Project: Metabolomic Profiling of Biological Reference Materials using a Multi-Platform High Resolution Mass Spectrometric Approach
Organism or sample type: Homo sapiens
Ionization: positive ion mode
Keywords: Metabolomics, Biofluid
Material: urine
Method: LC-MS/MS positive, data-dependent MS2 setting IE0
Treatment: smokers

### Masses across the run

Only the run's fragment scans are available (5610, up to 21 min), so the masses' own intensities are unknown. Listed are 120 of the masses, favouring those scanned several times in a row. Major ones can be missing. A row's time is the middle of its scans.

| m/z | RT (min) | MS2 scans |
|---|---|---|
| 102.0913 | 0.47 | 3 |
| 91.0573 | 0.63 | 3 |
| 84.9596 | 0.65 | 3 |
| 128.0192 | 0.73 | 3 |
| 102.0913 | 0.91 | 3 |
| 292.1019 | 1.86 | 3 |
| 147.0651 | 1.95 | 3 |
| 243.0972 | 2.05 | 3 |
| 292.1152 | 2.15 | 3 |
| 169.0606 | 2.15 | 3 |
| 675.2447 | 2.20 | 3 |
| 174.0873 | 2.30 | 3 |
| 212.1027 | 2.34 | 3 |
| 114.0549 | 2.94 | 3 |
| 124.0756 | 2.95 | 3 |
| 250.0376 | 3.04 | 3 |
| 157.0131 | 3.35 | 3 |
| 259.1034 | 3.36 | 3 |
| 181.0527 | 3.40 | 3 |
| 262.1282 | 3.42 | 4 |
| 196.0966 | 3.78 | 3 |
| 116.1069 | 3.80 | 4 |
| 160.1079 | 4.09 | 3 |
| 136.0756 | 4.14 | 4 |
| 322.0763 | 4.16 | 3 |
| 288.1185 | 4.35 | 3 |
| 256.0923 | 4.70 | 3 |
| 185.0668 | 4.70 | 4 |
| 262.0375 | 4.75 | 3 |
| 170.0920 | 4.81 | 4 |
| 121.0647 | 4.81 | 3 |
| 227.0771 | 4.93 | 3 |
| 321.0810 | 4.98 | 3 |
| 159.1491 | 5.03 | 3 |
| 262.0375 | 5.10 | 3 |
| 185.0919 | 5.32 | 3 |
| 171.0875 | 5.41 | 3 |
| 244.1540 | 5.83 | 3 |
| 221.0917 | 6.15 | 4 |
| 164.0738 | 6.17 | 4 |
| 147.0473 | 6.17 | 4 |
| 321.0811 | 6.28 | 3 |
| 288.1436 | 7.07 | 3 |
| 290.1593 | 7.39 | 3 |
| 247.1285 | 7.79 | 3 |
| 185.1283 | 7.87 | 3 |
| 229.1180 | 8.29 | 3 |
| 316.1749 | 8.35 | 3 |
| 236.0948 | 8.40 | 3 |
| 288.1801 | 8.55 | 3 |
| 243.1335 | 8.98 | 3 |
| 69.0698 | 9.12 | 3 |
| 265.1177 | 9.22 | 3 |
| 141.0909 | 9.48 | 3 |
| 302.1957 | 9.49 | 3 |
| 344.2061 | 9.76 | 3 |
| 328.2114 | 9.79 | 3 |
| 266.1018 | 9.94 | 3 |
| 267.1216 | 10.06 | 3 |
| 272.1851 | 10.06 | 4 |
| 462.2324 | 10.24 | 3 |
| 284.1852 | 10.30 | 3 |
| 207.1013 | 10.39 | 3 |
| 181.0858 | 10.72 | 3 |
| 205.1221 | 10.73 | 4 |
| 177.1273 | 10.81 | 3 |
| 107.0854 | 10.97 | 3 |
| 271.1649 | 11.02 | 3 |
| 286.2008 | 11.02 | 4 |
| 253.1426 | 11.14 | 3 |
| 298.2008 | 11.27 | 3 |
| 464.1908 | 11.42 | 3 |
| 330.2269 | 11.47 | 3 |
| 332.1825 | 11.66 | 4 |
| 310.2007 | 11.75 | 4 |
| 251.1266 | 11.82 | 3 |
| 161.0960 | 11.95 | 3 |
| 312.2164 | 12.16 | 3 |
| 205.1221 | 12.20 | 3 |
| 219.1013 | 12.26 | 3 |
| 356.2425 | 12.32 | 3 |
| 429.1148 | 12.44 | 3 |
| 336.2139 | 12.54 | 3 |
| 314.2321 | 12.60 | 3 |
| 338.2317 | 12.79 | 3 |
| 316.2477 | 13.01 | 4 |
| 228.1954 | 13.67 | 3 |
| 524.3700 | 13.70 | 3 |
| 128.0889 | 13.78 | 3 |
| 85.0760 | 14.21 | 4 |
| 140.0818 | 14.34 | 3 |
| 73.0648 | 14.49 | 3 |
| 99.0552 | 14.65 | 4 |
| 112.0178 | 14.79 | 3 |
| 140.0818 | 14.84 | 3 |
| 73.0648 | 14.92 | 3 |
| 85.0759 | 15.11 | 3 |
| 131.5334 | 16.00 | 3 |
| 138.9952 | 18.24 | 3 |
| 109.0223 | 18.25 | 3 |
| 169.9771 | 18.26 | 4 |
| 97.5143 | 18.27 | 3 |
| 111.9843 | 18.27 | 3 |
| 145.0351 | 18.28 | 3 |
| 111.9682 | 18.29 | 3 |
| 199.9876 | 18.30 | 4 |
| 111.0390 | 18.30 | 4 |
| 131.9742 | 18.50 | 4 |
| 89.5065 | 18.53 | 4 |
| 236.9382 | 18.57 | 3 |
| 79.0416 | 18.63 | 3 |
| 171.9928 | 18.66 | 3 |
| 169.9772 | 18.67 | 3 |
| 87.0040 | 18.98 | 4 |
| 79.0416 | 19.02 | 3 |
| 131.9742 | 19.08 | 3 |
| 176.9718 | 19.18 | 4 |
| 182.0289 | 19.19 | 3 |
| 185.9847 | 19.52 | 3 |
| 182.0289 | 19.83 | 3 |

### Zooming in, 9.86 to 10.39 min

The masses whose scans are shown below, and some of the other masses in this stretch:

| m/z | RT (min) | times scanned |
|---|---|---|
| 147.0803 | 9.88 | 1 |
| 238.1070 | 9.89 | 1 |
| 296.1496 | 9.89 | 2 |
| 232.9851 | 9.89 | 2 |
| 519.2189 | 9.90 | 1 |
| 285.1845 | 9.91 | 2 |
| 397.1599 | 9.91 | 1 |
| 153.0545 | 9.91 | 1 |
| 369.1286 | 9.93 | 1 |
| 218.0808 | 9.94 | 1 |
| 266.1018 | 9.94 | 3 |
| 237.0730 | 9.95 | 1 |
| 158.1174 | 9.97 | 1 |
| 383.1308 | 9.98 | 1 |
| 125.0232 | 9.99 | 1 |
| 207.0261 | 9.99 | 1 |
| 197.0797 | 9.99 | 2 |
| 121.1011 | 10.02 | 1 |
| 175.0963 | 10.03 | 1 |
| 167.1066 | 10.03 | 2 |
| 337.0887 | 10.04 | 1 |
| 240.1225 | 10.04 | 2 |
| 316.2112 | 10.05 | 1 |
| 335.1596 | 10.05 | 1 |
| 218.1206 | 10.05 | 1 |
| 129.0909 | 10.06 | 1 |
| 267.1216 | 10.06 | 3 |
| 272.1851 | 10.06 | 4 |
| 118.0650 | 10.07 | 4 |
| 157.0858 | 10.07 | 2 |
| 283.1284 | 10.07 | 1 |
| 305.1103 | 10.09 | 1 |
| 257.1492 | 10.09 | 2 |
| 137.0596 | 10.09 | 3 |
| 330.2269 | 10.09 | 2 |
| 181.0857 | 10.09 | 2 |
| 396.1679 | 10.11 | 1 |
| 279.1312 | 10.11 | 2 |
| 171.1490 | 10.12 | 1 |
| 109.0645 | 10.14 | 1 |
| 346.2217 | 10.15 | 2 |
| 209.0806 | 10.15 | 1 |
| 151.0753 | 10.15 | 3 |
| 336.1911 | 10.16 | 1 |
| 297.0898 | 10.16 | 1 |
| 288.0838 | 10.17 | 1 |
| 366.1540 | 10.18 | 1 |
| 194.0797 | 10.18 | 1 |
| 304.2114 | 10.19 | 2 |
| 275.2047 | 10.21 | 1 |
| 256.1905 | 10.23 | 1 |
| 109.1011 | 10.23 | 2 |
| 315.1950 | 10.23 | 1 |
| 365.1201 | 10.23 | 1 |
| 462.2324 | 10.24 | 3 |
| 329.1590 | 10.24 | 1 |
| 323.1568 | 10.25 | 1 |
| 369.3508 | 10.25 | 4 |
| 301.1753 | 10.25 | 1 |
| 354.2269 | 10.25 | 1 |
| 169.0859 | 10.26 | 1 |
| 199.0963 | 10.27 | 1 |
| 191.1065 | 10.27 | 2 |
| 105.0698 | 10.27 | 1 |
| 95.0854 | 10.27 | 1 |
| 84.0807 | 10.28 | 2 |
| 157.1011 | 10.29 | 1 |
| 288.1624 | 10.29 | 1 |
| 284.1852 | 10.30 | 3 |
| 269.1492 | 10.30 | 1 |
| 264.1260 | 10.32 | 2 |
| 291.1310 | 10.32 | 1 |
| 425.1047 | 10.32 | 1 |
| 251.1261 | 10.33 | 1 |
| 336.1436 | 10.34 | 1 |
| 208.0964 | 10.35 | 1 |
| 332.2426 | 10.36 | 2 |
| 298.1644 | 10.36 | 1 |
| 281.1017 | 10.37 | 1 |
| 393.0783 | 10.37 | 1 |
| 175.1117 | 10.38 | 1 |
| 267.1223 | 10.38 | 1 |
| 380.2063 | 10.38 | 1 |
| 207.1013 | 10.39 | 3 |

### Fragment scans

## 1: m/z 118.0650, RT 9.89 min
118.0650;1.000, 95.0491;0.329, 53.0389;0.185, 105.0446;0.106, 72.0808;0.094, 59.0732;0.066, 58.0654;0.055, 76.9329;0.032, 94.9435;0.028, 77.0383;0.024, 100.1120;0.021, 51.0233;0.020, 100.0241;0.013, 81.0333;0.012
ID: Composition C8H8N+; not identified further.

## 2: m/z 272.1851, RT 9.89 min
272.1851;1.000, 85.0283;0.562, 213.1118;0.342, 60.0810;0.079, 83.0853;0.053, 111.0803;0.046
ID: Lipid: CAR 7:1 (C14H25NO4, [M+H]+).
Peaks: 60.0810 C3H10N+ | 83.0853 C6H11+ | 85.0283 C4H5O2+ | 111.0803 C7H11O+ | 213.1118 C11H17O4+ (C3H9N lost) | 272.1851 precursor

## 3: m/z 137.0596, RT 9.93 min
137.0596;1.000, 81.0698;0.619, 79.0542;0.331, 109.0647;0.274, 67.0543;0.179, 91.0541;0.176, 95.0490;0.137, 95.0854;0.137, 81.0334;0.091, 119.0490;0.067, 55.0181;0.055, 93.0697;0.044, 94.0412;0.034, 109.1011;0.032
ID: Composition C8H9O2+; not identified further.
Peaks: 55.0181 C3H3O+ (C5H6O lost) | 67.0543 C5H7+ (C3H2O2 lost) | 79.0542 C6H7+ (C2H2O2 lost) | 81.0334 C5H5O+ (C3H4O lost) | 81.0698 C6H9+ (C2O2 lost) | 91.0541 C7H7+ (CH2O2 lost) | 93.0697 C7H9+ (CO2 lost) | 95.0490 C6H7O+ (C2H2O lost) | 109.0647 C7H9O+ (CO lost) | 119.0490 C8H7O+ (H2O lost) | 137.0596 precursor

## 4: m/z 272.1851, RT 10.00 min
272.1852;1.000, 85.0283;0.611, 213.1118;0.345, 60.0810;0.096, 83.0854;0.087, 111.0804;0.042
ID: Fragments are those of a acylcarnitine. Mass fits CAR 7:1, C14H25NO4, as [M+H]+.
Peaks: 60.0810 C3H10N+ | 83.0854 C6H11+ | 85.0283 C4H5O2+ | 111.0804 C7H11O+ | 213.1118 C11H17O4+ (C3H9N lost) | 272.1852 precursor

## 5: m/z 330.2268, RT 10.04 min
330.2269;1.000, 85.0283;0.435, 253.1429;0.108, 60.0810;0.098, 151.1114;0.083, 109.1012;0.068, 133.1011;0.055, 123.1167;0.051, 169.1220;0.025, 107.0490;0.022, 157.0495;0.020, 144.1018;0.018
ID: Fragments are those of a acylcarnitine. Mass fits CAR 10:1;O, C17H31NO5, as [M+H]+.
Peaks: 60.0810 C3H10N+ | 85.0283 C4H5O2+ | 107.0490 C7H7O+ | 109.1012 C8H13+ | 123.1167 C9H15+ | 133.1011 C10H13+ | 144.1018 C7H14NO2+ | 151.1114 C10H15O+ | 157.0495 C7H9O4+ | 169.1220 C10H17O2+ | 253.1429 C14H21O4+ | 330.2269 precursor

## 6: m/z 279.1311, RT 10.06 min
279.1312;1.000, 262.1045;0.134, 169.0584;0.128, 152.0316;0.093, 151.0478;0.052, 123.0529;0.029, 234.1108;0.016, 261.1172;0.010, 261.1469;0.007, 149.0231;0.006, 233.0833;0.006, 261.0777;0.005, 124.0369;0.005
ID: Likely formula C12H20N2O4 ([M+Na]+, ion C12H20N2NaO4+). Likely class: Carboxylic acids and derivatives.
Structure candidates for C12H20N2O4 [M+Na]+, most likely first: 5-amino-2-(hept-2-enoylamino)-5-oxopentanoic acid, CCCCC=CC(=O)NC(CCC(N)=O)C(=O)O (in silico) (12%) | N(2)-[(2E)-3-methylhex-2-enoyl]-glutamine, CCCC(C)=CC(=O)NC(CCC(N)=O)C(=O)O (4%) | not listed (84%)
Peaks: 123.0529 C4H8N2NaO+ | 149.0231 C8H5O3+ | 151.0478 C5H8N2NaO2+ | 152.0316 C5H7NNaO3+ | 169.0584 C5H10N2NaO3+ | 234.1108 C11H17NNaO3+ (CH3NO lost) | 262.1045 C12H17NNaO4+ (NH3 lost) | 279.1312 precursor

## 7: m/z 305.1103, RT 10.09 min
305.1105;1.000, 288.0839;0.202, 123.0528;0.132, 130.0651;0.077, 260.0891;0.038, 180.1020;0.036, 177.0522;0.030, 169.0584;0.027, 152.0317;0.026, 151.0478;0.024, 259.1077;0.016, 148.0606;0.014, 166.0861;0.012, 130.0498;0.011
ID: Likely formula C13H18N2O5 ([M+Na]+, ion C13H18N2NaO5+). Likely class: Carboxylic acids and derivatives.
Peaks: 123.0528 C4H8N2NaO+ | 130.0498 C5H8NO3+ | 130.0651 C9H8N+ | 148.0606 C5H10NO4+ | 151.0478 C5H8N2NaO2+ | 152.0317 C5H7NNaO3+ | 166.0861 C9H12NO2+ | 169.0584 C5H10N2NaO3+ | 177.0522 C8H10NaO3+ | 180.1020 C10H14NO2+ | 260.0891 C12H15NNaO4+ (CH3NO lost) | 288.0839 C13H15NNaO5+ (NH3 lost) | 305.1105 precursor

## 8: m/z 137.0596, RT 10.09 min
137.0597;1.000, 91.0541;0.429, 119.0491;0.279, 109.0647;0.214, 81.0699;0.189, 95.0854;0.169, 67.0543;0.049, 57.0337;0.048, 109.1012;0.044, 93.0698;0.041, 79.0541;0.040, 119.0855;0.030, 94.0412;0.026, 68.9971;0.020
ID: Composition C8H9O2+; not identified further.
Peaks: 57.0337 C3H5O+ (C5H4O lost) | 67.0543 C5H7+ (C3H2O2 lost) | 68.9971 C3HO2+ (C5H8 lost) | 79.0541 C6H7+ (C2H2O2 lost) | 81.0699 C6H9+ (C2O2 lost) | 91.0541 C7H7+ (CH2O2 lost) | 93.0698 C7H9+ (CO2 lost) | 109.0647 C7H9O+ (CO lost) | 119.0491 C8H7O+ (H2O lost) | 137.0597 precursor

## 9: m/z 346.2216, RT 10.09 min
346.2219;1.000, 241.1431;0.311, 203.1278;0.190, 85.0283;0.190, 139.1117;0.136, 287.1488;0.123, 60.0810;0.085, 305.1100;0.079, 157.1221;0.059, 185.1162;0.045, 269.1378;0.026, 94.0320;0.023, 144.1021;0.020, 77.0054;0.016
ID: CAR 10:1;O2, C17H31NO6, [M+H]+; acylcarnitine by its class-specific fragments.
Peaks: 60.0810 C3H10N+ | 85.0283 C4H5O2+ | 139.1117 C9H15O+ | 144.1021 C7H14NO2+ | 157.1221 C9H17O2+ | 185.1162 C10H17O3+ | 203.1278 C10H19O4+ | 241.1431 C13H21O4+ | 269.1378 C14H21O5+ | 287.1488 C14H23O6+ (C3H9N lost) | 346.2219 precursor

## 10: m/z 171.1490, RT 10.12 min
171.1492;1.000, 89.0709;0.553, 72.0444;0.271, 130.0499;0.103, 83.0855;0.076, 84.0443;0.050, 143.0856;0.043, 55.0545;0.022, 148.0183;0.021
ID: Likely formula C9H18N2O ([M+H]+, ion C9H19N2O+).
Structure candidates for C9H18N2O [M+H]+, most likely first: 3-Cyclohexyl-1,1-dimethylurea, CN(C)C(=O)NC1CCCCC1 (11%) | not listed (89%)
Peaks: 55.0545 C4H7+ | 72.0444 C3H6NO+ (C6H13N lost) | 83.0855 C6H11+ (C3H8N2O lost) | 84.0443 C4H6NO+ (C5H13N lost) | 89.0709 C3H9N2O+ (C6H10 lost) | 171.1492 precursor

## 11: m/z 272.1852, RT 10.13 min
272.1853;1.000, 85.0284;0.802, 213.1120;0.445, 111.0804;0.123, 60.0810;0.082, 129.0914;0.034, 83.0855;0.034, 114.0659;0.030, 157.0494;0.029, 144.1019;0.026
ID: acylcarnitine; CAR 7:1; C14H25NO4; [M+H]+.
Peaks: 60.0810 C3H10N+ | 83.0855 C6H11+ | 85.0284 C4H5O2+ | 111.0804 C7H11O+ | 129.0914 C7H13O2+ | 213.1120 C11H17O4+ (C3H9N lost) | 272.1853 precursor

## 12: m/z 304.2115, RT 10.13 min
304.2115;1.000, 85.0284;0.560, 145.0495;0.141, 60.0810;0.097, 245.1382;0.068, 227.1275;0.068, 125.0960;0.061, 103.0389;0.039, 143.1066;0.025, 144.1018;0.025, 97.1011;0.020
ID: acylcarnitine; CAR 8:0;O; C15H29NO5; [M+H]+. The places of the oxygens and of any double bond are not determined.
Peaks: 60.0810 C3H10N+ | 85.0284 C4H5O2+ | 103.0389 C4H7O3+ | 125.0960 C8H13O+ | 143.1066 C8H15O2+ | 144.1018 C7H14NO2+ | 145.0495 C6H9O4+ | 227.1275 C12H19O4+ | 245.1382 C12H21O5+ (C3H9N lost) | 304.2115 precursor

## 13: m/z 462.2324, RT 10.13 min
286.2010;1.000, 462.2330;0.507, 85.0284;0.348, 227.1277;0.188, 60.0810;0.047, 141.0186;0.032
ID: Composition C21H36NO10+; not identified further. Likely class: Fatty Acyls.
Peaks: 60.0810 C3H10N+ | 85.0284 C4H5O2+ | 227.1277 C12H19O4+ | 286.2010 C15H28NO4+ | 462.2330 precursor

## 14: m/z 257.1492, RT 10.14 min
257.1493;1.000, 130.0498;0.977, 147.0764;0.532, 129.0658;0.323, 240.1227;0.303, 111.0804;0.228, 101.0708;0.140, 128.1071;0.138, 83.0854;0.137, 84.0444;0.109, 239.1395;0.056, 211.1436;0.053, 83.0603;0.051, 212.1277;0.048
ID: Appears at about the same time as scan 6, and together they fit one molecule, C12H20N2O4, as [M+Na]+ there and [M+H]+ here. That would make the ion C12H21N2O4+.
Structure candidates for C12H20N2O4 [M+H]+, most likely first: N(2)-[(2E)-3-methylhex-2-enoyl]-glutamine, CCCC(C)=CC(=O)NC(CCC(N)=O)C(=O)O (17%) | 5-amino-2-(hept-2-enoylamino)-5-oxopentanoic acid, CCCCC=CC(=O)NC(CCC(N)=O)C(=O)O (in silico) (6%) | not listed (77%)
Peaks: 83.0603 C4H7N2+ | 83.0854 C6H11+ | 84.0444 C4H6NO+ | 101.0708 C4H9N2O+ | 111.0804 C7H11O+ | 128.1071 C7H14NO+ | 129.0658 C5H9N2O2+ | 130.0498 C5H8NO3+ | 147.0764 C5H11N2O3+ | 211.1436 C11H19N2O2+ (CH2O2 lost) | 212.1277 C11H18NO3+ (CH3NO lost) | 239.1395 C12H19N2O3+ (H2O lost) | 240.1227 C12H18NO4+ (NH3 lost) | 257.1493 precursor

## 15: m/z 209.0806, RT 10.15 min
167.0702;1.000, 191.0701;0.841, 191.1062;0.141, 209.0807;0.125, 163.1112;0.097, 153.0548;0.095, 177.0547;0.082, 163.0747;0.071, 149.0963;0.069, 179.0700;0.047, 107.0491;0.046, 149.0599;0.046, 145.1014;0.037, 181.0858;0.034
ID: Composition C11H13O4+; not identified further.
Peaks: 107.0491 C7H7O+ | 149.0599 C9H9O2+ (C2H4O2 lost) | 153.0548 C8H9O3+ (C3H4O lost) | 163.0747 C10H11O2+ (CH2O2 lost) | 167.0702 C9H11O3+ (C2H2O lost) | 177.0547 C10H9O3+ (CH4O lost) | 179.0700 C10H11O3+ (CH2O lost) | 191.0701 C11H11O3+ (H2O lost) | 209.0807 precursor

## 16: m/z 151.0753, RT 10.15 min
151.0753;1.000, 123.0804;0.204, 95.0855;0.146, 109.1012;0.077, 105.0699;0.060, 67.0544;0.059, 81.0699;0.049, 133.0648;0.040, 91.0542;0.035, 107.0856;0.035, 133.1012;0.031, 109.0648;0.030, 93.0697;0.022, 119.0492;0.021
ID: Composition C9H11O2+; not identified further.
Peaks: 67.0544 C5H7+ (C4H4O2 lost) | 81.0699 C6H9+ (C3H2O2 lost) | 91.0542 C7H7+ (C2H4O2 lost) | 93.0697 C7H9+ (C2H2O2 lost) | 95.0855 C7H11+ (C2O2 lost) | 105.0699 C8H9+ (CH2O2 lost) | 107.0856 C8H11+ (CO2 lost) | 109.0648 C7H9O+ (C2H2O lost) | 119.0492 C8H7O+ (CH4O lost) | 123.0804 C8H11O+ (CO lost) | 133.0648 C9H9O+ (H2O lost) | 151.0753 precursor

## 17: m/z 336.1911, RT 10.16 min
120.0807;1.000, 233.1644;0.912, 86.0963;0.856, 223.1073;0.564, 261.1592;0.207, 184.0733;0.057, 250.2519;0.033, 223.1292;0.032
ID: Tentatively Leu-Phe-Gly, CC(C)CC(N)C(=O)NC(Cc1ccccc1)C(=O)NCC(=O)O or a related isomer (C17H25N3O4, [M+H]+). Likely class: Polypeptides.
Structure candidates for C17H25N3O4 [M+H]+, most likely first: Leu-Phe-Gly, CC(C)CC(N)C(=O)NC(Cc1ccccc1)C(=O)NCC(=O)O (21%) | Ile-Phe-Gly, CCC(C)C(N)C(=O)NC(Cc1ccccc1)C(=O)NCC(=O)O (7%) | not listed (72%)
Peaks: 86.0963 C5H12N+ | 120.0807 C8H10N+ | 223.1073 C11H15N2O3+ | 233.1644 C14H21N2O+ | 261.1592 C15H21N2O2+ (C2H5NO2 lost)

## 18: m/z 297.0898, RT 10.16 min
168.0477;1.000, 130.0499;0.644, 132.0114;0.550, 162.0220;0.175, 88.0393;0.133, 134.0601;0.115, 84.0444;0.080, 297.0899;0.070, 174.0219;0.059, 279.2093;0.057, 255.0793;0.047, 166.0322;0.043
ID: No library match. Tentative formulas, best first: C13H17N2O4S+ 0.74. Top candidate: [M+H]+ of C13H16N2O4S. Assuming C13H17N2O4S+: fragments: 255.0793 C11H15N2O3S+, 174.0219 C6H8NO3S+, 168.0477 C8H10NOS+, 166.0322 C8H8NOS+, 162.0220 C5H8NO3S+, 134.0601 C8H8NO+, 132.0114 C4H6NO2S+, 130.0499 C5H8NO3+, 88.0393 C3H6NO2+, 84.0444 C4H6NO+. Precursor loses C5H7NO3 to 168.0477.

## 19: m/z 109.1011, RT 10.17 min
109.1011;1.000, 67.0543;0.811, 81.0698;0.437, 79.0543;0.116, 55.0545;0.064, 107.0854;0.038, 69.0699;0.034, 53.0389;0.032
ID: Composition C8H13+; not identified further.
Peaks: 55.0545 C4H7+ (C4H6 lost) | 67.0543 C5H7+ (C3H6 lost) | 69.0699 C5H9+ (C3H4 lost) | 79.0543 C6H7+ (C2H6 lost) | 81.0698 C6H9+ (C2H4 lost) | 109.1011 precursor

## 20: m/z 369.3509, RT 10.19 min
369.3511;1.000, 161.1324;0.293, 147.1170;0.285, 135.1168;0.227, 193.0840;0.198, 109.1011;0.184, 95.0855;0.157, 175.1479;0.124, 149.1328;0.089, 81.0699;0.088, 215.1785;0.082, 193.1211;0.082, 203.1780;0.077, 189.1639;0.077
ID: Composition C27H45+; not identified further.
Peaks: 81.0699 C6H9+ | 95.0855 C7H11+ | 109.1011 C8H13+ | 135.1168 C10H15+ | 147.1170 C11H15+ | 149.1328 C11H17+ | 161.1324 C12H17+ | 175.1479 C13H19+ | 189.1639 C14H21+ | 215.1785 C16H23+ | 369.3511 precursor

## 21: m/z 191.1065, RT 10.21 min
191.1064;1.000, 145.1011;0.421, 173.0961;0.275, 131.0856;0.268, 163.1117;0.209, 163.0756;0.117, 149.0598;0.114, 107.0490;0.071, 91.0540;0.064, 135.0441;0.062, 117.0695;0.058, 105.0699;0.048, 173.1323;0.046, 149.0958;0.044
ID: Composition C12H15O2+; not identified further.
Structure candidates, most likely first: CCC=Cc1oc(O)c2c1CCC=C2 as [M+H]+ (9%) | O=C1CC2CCC(=O)C2CC=CCCO1 as [M+H-H2O]+ (5%) | O=C(O)CCCCCCC1=CC=CC1=O as [M+H-H2O]+ (in silico) (4%) | not listed (82%)
Peaks: 91.0540 C7H7+ | 105.0699 C8H9+ (C4H6O2 lost) | 107.0490 C7H7O+ (C5H8O lost) | 117.0695 C9H9+ (C3H6O2 lost) | 131.0856 C10H11+ (C2H4O2 lost) | 135.0441 C8H7O2+ (C4H8 lost) | 145.1011 C11H13+ (CH2O2 lost) | 149.0598 C9H9O2+ (C3H6 lost) | 149.0958 C10H13O+ (C2H2O lost) | 163.0756 C10H11O2+ (C2H4 lost) | 163.1117 C11H15O+ (CO lost) | 173.0961 C12H13O+ (H2O lost) | 191.1064 precursor

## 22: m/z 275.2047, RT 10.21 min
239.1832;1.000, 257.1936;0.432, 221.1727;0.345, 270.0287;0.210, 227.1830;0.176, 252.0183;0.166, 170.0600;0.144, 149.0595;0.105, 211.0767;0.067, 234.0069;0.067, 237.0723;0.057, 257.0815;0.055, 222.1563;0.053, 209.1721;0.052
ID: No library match. No formula scored well. Precursor loses H2O to 257.1936, 2 H2O to 239.1832, 3 H2O to 221.1727.

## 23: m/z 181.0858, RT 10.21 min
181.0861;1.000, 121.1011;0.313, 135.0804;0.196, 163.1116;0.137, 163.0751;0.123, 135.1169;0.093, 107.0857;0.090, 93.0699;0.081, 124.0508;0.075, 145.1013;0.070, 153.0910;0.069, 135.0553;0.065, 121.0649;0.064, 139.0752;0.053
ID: Composition C10H13O3+; not identified further.
Peaks: 93.0699 C7H9+ (C3H4O3 lost) | 107.0857 C8H11+ (C2H2O3 lost) | 121.0649 C8H9O+ (C2H4O2 lost) | 124.0508 C7H8O2+• | 135.0804 C9H11O+ (CH2O2 lost) | 139.0752 C8H11O2+ (C2H2O lost) | 153.0910 C9H13O2+ (CO lost) | 163.0751 C10H11O2+ (H2O lost) | 181.0861 precursor

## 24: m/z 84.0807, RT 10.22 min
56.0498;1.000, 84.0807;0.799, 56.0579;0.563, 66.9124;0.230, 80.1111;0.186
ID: Composition C5H10N+; not identified further. May be an in-source fragment.
Peaks: 56.0498 C3H6N+ (C2H4 lost) | 84.0807 precursor

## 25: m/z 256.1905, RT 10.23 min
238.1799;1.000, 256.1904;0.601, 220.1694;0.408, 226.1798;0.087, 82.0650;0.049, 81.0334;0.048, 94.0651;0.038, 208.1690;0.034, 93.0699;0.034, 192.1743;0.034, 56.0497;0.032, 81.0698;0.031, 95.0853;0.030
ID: Composition C14H26NO3+; not identified further.
Peaks: 81.0334 C5H5O+ | 82.0650 C5H8N+ | 220.1694 C14H22NO+ (2 H2O lost) | 226.1798 C13H24NO2+ (CH2O lost) | 238.1799 C14H24NO2+ (H2O lost) | 256.1904 precursor

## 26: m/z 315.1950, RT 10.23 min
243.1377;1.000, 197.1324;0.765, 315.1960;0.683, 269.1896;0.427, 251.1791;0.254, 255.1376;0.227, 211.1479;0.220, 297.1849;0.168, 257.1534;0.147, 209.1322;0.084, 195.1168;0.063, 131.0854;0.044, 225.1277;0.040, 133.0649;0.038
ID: Composition C20H27O3+; not identified further.
Peaks: 131.0854 C10H11+ | 195.1168 C15H15+ | 197.1324 C15H17+ | 209.1322 C16H17+ | 211.1479 C16H19+ | 243.1377 C16H19O2+ (C4H8O lost) | 251.1791 C19H23+ (CH2O2 + H2O lost) | 255.1376 C17H19O2+ (C3H8O lost) | 257.1534 C17H21O2+ (C3H6O lost) | 269.1896 C19H25O+ (CH2O2 lost) | 297.1849 C20H25O2+ (H2O lost) | 315.1960 precursor

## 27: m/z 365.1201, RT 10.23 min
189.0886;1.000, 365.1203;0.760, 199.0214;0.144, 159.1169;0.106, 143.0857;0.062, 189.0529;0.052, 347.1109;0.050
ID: Likely formula C16H22O8 ([M+Na]+, ion C16H22NaO8+).
Peaks: 143.0857 C11H11+ | 159.1169 C12H15+ | 189.0529 C9H10NaO3+ | 189.0886 C10H14NaO2+ | 199.0214 C6H8NaO6+ | 347.1109 C16H20NaO7+ (H2O lost) | 365.1203 precursor

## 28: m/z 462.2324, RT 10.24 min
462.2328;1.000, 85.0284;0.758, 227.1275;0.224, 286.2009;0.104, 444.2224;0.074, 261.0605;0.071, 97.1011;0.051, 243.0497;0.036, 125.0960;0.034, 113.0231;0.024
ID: Composition C21H36NO10+; not identified further. Likely class: Fatty Acyls.
Peaks: 85.0284 C4H5O2+ | 97.1011 C7H13+ | 125.0960 C8H13O+ | 227.1275 C12H19O4+ | 243.0497 C10H11O7+ | 261.0605 C10H13O8+ | 286.2009 C15H28NO4+ | 444.2224 C21H34NO9+ (H2O lost) | 462.2328 precursor

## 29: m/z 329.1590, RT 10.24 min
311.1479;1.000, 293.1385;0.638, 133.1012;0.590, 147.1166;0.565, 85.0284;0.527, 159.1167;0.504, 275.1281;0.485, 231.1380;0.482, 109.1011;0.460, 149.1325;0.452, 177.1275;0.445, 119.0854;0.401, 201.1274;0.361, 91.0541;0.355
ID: Likely formula C16H24O7 ([M+H]+, ion C16H25O7+).
Peaks: 85.0284 C4H5O2+ | 91.0541 C7H7+ | 109.1011 C8H13+ | 119.0854 C9H11+ | 133.1012 C10H13+ | 147.1166 C11H15+ | 149.1325 C11H17+ | 159.1167 C12H15+ | 177.1275 C12H17O+ | 201.1274 C14H17O+ | 231.1380 C15H19O2+ | 275.1281 C16H19O4+ (3 H2O lost) | 293.1385 C16H21O5+ (2 H2O lost) | 311.1479 C16H23O6+ (H2O lost)

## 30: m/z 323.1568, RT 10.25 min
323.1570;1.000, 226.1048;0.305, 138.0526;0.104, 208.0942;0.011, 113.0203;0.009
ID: Likely formula C14H24N2O5 ([M+Na]+, ion C14H24N2NaO5+). Likely class: Carboxylic acids and derivatives.
Peaks: 138.0526 C5H9NNaO2+ | 226.1048 C9H17NNaO4+ (C5H7NO lost) | 323.1570 precursor

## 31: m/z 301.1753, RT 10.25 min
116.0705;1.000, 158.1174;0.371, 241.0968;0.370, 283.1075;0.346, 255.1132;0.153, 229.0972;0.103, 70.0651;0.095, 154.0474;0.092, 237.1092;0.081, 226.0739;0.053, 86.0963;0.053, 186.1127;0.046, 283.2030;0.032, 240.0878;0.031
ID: Appears at about the same time as scan 30, and the two masses fit one molecule, C14H24N2O5, as [M+Na]+ there and [M+H]+ here. The ion is then C14H25N2O5+.
Peaks: 70.0651 C4H8N+ | 86.0963 C5H12N+ | 116.0705 C5H10NO2+ | 158.1174 C8H16NO2+ | 186.1127 C9H16NO3+

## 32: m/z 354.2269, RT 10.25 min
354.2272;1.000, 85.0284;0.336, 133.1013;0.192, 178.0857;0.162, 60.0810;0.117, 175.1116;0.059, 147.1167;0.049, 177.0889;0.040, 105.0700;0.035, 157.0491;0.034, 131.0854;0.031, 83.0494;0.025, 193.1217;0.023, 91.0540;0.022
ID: CAR 12:3;O, C19H31NO5, [M+H]+; acylcarnitine by its class-specific fragments.
Peaks: 60.0810 C3H10N+ | 83.0494 C5H7O+ | 85.0284 C4H5O2+ | 91.0540 C7H7+ | 105.0700 C8H9+ | 131.0854 C10H11+ | 133.1013 C10H13+ | 147.1167 C11H15+ | 157.0491 C7H9O4+ | 175.1116 C12H15O+ | 178.0857 C10H12NO2+ | 193.1217 C12H17O2+ | 354.2272 precursor

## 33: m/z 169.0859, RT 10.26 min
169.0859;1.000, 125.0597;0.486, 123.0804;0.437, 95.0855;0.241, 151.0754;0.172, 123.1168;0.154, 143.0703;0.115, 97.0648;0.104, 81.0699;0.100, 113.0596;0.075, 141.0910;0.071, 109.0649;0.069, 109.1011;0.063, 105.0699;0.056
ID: Composition C9H13O3+; not identified further.
Peaks: 81.0699 C6H9+ (C3H4O3 lost) | 95.0855 C7H11+ (C2H2O3 lost) | 97.0648 C6H9O+ (C3H4O2 lost) | 105.0699 C8H9+ (CH2O2 + H2O lost) | 109.0649 C7H9O+ (C2H4O2 lost) | 113.0596 C6H9O2+ (C3H4O lost) | 123.0804 C8H11O+ (CH2O2 lost) | 125.0597 C7H9O2+ (C2H4O lost) | 141.0910 C8H13O2+ (CO lost) | 143.0703 C7H11O3+ (C2H2 lost) | 151.0754 C9H11O2+ (H2O lost) | 169.0859 precursor

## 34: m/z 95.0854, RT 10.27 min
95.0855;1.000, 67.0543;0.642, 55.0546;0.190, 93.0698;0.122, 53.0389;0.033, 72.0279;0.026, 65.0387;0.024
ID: Composition C7H11+; not identified further.
Peaks: 53.0389 C4H5+ (C3H6 lost) | 55.0546 C4H7+ (C3H4 lost) | 67.0543 C5H7+ (C2H4 lost) | 95.0855 precursor

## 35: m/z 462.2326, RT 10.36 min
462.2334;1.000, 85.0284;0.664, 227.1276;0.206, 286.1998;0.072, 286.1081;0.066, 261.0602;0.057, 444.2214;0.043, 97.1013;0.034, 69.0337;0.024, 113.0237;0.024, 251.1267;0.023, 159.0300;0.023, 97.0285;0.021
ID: Composition C21H36NO10+; not identified further.
Peaks: 85.0284 C4H5O2+ | 97.1013 C7H13+ | 227.1276 C12H19O4+ | 261.0602 C10H13O8+ | 444.2214 C21H34NO9+ (H2O lost) | 462.2334 precursor

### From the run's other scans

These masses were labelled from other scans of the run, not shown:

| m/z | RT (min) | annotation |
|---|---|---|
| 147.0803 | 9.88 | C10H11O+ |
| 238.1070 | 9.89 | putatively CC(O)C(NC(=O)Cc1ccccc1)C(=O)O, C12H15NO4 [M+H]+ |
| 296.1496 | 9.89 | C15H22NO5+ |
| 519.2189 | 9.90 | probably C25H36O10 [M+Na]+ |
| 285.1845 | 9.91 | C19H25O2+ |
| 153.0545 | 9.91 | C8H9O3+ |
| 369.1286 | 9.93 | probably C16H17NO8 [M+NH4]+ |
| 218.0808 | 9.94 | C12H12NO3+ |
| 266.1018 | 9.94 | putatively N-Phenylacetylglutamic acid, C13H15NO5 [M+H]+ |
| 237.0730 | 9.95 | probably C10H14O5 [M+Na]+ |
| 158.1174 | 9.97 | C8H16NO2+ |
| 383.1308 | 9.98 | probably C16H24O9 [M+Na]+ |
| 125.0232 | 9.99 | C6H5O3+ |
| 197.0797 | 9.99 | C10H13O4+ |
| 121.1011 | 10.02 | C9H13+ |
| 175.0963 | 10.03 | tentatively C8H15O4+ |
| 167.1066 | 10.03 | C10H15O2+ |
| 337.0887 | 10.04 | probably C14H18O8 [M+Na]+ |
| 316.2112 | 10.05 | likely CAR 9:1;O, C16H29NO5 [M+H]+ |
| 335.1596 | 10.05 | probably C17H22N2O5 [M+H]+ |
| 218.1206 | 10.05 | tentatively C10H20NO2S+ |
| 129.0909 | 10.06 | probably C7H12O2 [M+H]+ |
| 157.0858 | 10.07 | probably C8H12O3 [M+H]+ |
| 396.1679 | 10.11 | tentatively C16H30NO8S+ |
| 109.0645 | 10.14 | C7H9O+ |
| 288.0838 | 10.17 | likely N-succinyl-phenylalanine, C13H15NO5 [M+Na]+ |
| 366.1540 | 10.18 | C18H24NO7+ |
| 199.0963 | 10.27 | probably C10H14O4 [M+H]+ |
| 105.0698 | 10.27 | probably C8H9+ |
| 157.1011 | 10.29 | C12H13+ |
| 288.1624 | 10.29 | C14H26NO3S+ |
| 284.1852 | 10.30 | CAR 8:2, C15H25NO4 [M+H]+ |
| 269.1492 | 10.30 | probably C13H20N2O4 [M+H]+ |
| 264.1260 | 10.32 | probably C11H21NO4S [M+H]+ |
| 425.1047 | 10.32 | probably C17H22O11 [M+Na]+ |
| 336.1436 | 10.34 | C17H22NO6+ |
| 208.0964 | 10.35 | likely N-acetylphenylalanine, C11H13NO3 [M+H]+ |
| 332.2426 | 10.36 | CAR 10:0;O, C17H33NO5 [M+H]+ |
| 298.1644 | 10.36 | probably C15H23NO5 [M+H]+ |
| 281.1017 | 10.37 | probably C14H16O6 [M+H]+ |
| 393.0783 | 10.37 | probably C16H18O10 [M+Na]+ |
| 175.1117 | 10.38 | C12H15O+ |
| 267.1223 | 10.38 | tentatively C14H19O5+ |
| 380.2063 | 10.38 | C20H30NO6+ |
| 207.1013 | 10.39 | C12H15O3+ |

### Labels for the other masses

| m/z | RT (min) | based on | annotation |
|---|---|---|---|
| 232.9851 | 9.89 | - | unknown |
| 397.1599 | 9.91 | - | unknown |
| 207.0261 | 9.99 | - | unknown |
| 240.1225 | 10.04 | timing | probably [M+H-NH3]+ of the molecule that gives 257.1492 (C12H20N2O4) |
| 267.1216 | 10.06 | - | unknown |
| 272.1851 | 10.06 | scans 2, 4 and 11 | CAR 7:1, C14H25NO4 [M+H]+ |
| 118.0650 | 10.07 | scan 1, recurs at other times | probably C8H8N+ (perhaps background, or a peak's tail) |
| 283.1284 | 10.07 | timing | probably [M+H]+ of the molecule that gives 305.1103 (C13H18N2O5) |
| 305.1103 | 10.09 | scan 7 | probably C13H18N2O5 [M+Na]+ |
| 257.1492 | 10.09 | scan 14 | probably C12H20N2O4 [M+H]+ |
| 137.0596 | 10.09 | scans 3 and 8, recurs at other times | C8H9O2+ (perhaps background, or a peak's tail) |
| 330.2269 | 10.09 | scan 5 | CAR 10:1;O, C17H31NO5 [M+H]+ |
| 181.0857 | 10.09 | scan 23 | C10H13O3+ |
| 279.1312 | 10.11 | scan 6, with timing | probably [M+Na]+ of the molecule that gives 257.1492 (C12H20N2O4) |
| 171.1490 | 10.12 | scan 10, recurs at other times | probably C9H18N2O [M+H]+ (perhaps background, or a peak's tail) |
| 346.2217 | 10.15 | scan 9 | CAR 10:1;O2, C17H31NO6 [M+H]+ |
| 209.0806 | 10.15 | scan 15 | C11H13O4+ |
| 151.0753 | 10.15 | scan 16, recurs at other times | C9H11O2+ (perhaps background, or a peak's tail) |
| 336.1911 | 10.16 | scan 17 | tentatively Leu-Phe-Gly or an isomer, C17H25N3O4 [M+H]+ |
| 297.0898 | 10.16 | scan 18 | unknown |
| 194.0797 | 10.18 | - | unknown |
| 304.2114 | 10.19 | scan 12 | CAR 8:0;O, C15H29NO5 [M+H]+ |
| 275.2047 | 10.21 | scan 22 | unknown |
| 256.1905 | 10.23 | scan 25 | C14H26NO3+ |
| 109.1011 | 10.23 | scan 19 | C8H13+ |
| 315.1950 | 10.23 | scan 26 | C20H27O3+ |
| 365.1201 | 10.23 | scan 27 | probably C16H22O8 [M+Na]+ |
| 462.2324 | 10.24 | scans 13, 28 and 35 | C21H36NO10+ |
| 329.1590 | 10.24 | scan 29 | probably C16H24O7 [M+H]+ |
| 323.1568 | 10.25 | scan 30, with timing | probably [M+Na]+ of the molecule that gives 301.1753 (C14H24N2O5) |
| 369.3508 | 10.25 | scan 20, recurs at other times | C27H45+ (perhaps background, or a peak's tail) |
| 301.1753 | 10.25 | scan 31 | probably C14H24N2O5 [M+H]+ |
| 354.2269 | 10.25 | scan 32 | CAR 12:3;O, C19H31NO5 [M+H]+ |
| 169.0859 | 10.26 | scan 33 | C9H13O3+ |
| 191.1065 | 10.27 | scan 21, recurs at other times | C12H15O2+ (perhaps background, or a peak's tail) |
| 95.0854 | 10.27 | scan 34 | C7H11+ |
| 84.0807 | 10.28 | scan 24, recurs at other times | C5H10N+ (perhaps background, or a peak's tail) |
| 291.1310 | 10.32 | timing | probably [M+Na]+ of the molecule that gives 269.1492 (C13H20N2O4) |
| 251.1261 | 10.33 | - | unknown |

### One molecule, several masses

- At 10.09 min, 2 masses probably come from one molecule, C13H18N2O5: 305.1103 [M+Na]+ and 283.1284 [M+H]+.
- At 10.09 min, 3 masses probably come from one molecule, C12H20N2O4: 257.1492 [M+H]+, 279.1312 [M+Na]+ and 240.1225 [M+H-NH3]+.
- At 10.25 min, 2 masses probably come from one molecule, C14H24N2O5: 301.1753 [M+H]+ and 323.1568 [M+Na]+.
- At 10.30 min, 2 masses probably come from one molecule, C13H20N2O4: 269.1492 [M+H]+ and 291.1310 [M+Na]+.